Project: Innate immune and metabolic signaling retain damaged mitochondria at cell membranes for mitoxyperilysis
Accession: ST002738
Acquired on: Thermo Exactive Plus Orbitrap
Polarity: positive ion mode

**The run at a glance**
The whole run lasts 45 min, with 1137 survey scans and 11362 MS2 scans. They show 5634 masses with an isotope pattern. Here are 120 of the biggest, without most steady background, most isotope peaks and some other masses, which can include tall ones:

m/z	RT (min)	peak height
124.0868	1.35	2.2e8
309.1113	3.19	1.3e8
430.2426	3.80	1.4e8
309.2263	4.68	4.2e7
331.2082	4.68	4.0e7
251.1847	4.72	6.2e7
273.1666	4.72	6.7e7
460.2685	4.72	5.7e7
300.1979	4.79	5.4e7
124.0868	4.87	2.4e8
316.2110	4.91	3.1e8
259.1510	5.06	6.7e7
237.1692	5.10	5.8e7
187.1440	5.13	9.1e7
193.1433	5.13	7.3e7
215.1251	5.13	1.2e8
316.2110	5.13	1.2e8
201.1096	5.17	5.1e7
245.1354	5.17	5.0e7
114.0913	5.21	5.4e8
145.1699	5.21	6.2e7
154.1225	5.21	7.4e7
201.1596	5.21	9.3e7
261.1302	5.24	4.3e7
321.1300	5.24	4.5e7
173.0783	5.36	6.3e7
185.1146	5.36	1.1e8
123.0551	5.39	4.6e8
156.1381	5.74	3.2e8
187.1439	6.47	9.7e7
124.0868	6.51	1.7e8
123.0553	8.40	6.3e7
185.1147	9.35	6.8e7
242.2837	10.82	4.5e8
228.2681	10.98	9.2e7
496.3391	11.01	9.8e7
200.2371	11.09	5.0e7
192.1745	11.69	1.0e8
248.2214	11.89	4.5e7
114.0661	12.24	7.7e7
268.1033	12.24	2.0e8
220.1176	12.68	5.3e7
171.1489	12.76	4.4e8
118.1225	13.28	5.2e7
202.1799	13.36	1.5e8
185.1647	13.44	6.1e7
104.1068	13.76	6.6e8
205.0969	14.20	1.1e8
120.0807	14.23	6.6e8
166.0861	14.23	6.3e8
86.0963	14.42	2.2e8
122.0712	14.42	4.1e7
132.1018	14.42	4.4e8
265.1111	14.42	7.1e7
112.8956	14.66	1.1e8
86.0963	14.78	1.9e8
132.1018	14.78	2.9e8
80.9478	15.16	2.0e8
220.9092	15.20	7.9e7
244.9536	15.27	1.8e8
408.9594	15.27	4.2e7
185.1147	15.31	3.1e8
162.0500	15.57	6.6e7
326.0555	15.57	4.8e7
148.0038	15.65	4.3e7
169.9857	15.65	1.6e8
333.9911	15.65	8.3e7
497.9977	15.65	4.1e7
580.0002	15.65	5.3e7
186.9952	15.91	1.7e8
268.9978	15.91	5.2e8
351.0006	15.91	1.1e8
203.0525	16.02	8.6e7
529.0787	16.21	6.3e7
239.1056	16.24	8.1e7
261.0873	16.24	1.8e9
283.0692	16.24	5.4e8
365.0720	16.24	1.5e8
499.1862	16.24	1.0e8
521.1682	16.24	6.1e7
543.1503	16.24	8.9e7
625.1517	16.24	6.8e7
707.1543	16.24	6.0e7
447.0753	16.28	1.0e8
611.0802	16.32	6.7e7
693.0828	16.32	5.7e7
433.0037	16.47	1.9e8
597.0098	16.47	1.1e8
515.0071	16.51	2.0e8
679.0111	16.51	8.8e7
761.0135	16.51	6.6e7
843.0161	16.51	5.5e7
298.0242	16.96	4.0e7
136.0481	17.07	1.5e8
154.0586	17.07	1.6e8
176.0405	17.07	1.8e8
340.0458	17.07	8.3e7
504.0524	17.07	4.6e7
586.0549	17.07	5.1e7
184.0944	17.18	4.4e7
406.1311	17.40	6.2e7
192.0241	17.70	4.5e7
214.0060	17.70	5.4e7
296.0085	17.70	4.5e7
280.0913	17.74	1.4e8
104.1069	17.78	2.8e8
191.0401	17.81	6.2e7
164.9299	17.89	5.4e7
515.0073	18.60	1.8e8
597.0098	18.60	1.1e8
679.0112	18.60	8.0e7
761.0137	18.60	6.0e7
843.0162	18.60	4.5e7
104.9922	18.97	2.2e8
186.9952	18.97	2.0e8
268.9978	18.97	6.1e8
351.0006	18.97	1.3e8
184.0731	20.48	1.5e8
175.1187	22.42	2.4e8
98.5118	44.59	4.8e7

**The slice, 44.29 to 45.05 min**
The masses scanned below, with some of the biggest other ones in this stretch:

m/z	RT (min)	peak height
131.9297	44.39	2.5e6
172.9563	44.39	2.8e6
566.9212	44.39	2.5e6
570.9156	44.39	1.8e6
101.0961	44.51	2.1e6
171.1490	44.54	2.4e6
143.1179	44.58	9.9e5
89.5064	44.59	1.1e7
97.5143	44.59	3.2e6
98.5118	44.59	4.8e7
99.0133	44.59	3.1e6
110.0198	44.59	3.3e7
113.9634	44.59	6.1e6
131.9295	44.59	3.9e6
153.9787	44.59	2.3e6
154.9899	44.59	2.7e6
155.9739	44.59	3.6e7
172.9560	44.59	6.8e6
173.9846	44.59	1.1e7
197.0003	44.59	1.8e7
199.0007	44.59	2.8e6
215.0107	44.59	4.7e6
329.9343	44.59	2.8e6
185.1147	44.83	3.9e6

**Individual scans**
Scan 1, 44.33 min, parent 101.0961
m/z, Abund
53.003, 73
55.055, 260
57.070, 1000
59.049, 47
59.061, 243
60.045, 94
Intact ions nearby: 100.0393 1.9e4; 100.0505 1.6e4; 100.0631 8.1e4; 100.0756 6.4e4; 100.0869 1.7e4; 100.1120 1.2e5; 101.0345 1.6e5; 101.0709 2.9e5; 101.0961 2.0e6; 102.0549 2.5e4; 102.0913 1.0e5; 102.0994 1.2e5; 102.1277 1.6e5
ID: Ion C6H13O+, likely [M+H]+ of C6H12O; structure open.
Fragment ions:
55.055 = C4H7+ (C2H6O lost)
57.070 = C4H9+ (C2H4O lost)
59.049 = C3H7O+ (C3H6 lost)
Ranked candidates:
n-Butyl vinyl ether, C=COCCCC as [M+H]+, p=0.16
2-Butoxyethanol, CCCCOCCO as [M+H-H2O]+, p=0.04
1-ethenoxy-2-methylpropane, C=COCC(C)C as [M+H]+, p=0.04
3-methylpentanal, CCC(C)CC=O as [M+H]+, p=0.03
3,3-Dimethylbutyraldehyde, CC(C)(C)CC=O as [M+H]+, p=0.03
none of these, p=0.70

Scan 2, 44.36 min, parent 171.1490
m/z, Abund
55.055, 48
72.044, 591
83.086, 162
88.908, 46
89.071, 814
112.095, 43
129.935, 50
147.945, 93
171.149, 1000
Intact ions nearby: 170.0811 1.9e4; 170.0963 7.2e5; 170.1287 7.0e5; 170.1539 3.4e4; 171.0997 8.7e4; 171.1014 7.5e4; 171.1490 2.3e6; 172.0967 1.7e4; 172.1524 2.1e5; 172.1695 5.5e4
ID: Ion C9H19N2O+, likely [M+H]+ of C9H18N2O; structure open.
Fragment ions:
55.055 = C4H7+
72.044 = C3H6NO+ (C6H13N lost)
83.086 = C6H11+ (C3H8N2O lost)
89.071 = C3H9N2O+ (C6H10 lost)
171.149 = C9H19N2O+ (precursor)
Ranked candidates for C9H18N2O [M+H]+:
3-Cyclohexyl-1,1-dimethylurea, CN(C)C(=O)NC1CCCCC1, p=0.28
none of these, p=0.72

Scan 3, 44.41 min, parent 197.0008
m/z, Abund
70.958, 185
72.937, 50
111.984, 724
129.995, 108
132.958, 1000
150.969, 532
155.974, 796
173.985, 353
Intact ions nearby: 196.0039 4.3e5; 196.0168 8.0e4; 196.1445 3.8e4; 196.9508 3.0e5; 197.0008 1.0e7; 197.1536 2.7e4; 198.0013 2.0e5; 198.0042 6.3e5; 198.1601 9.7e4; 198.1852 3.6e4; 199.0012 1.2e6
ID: Likely inorganic or metal-containing ion.

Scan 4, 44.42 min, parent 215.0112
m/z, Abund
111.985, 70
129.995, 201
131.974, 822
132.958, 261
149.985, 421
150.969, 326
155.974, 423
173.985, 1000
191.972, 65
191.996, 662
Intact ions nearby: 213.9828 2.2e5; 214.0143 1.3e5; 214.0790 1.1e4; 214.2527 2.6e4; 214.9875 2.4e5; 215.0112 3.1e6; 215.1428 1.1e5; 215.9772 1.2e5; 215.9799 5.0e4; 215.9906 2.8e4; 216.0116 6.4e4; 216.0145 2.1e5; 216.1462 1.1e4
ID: Likely inorganic or metal-containing ion.

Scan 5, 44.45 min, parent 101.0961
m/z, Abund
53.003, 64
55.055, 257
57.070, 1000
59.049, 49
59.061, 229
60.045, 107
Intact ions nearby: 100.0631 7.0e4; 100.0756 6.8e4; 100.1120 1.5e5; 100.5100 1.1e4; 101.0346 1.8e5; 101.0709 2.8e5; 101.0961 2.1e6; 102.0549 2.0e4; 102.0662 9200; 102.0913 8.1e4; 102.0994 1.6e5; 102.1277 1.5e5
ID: Ion C6H13O+, likely [M+H]+ of C6H12O; structure open. Class: Organooxygen compounds.
Fragment ions:
55.055 = C4H7+ (C2H6O lost)
57.070 = C4H9+ (C2H4O lost)
59.049 = C3H7O+ (C3H6 lost)
Ranked candidates:
n-Butyl vinyl ether, C=COCCCC as [M+H]+, p=0.16
2-Butoxyethanol, CCCCOCCO as [M+H-H2O]+, p=0.04
1-ethenoxy-2-methylpropane, C=COCC(C)C as [M+H]+, p=0.04
3-methylpentanal, CCC(C)CC=O as [M+H]+, p=0.03
3,3-Dimethylbutyraldehyde, CC(C)(C)CC=O as [M+H]+, p=0.03
none of these, p=0.70

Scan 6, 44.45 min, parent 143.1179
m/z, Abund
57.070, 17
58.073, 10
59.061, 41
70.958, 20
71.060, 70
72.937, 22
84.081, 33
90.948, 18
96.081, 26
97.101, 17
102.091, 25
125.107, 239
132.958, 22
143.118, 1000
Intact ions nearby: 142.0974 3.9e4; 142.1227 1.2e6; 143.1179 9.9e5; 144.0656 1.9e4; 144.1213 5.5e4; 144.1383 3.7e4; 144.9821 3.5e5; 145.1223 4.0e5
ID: Ion formula C7H15N2O+; adduct and structure open.
Fragment ions:
57.070 = C4H9+ (C3H6N2O lost)
59.061 = C2H7N2+ (C5H8O lost)
71.060 = C3H7N2+ (C4H8O lost)
84.081 = C5H10N+ (C2H5NO lost)
96.081 = C6H10N+ (CH5NO lost)
102.091 = C5H12NO+ (C2H3N lost)
125.107 = C7H13N2+ (H2O lost)
143.118 = C7H15N2O+ (precursor)

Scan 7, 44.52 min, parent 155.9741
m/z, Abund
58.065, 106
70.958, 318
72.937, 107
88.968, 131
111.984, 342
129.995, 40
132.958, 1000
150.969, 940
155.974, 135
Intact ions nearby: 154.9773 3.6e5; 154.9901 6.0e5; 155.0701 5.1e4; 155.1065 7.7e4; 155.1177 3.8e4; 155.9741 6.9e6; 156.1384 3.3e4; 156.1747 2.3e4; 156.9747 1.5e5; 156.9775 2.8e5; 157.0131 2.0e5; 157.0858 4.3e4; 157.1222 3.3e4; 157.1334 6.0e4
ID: Likely inorganic or metal-containing ion.

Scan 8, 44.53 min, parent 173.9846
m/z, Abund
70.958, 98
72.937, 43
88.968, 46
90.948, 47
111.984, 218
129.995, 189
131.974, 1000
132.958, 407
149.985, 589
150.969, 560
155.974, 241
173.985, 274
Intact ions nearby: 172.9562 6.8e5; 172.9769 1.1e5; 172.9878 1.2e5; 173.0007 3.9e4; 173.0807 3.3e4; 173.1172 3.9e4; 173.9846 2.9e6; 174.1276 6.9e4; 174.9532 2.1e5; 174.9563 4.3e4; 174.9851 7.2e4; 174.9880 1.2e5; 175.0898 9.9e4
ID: Likely inorganic or metal-containing ion.

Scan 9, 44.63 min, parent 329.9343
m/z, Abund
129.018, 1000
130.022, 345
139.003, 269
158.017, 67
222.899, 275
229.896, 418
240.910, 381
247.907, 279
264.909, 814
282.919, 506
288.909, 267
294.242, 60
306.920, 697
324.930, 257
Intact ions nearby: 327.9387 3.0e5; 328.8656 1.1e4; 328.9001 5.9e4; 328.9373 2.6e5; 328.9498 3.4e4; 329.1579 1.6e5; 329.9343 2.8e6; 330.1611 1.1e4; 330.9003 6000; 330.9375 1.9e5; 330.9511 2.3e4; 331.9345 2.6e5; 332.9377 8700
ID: Likely inorganic or metal-containing ion.

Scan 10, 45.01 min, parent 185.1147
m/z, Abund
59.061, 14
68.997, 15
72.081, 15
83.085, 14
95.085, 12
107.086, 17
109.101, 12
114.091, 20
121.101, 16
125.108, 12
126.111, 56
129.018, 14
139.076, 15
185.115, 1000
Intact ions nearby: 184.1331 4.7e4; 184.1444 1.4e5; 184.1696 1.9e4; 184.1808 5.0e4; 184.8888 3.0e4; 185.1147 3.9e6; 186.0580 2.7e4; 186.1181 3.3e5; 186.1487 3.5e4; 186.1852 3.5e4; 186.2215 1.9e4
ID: By mass alone: 125.108 C7H13N2+, 114.091 C6H12NO+.

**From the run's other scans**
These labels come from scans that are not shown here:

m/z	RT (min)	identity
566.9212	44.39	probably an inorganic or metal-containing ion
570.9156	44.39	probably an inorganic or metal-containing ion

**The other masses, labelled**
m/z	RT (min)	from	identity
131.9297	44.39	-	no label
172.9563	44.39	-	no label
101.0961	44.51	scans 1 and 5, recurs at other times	probably C6H12O [M+H]+ (perhaps background, or a peak's tail)
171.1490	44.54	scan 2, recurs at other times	probably C9H18N2O [M+H]+ (perhaps background, or a peak's tail)
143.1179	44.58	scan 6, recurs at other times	C7H15N2O+ (perhaps background, or a peak's tail)
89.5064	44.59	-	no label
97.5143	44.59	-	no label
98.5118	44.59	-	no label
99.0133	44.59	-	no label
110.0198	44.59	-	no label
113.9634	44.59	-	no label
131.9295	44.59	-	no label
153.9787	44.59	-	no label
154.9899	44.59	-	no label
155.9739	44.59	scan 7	probably an inorganic or metal-containing ion
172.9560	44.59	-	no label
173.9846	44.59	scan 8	probably an inorganic or metal-containing ion
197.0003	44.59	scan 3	probably an inorganic or metal-containing ion
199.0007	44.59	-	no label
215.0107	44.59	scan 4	probably an inorganic or metal-containing ion
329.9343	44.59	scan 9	probably an inorganic or metal-containing ion
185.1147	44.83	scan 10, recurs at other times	no label (perhaps background, or a peak's tail)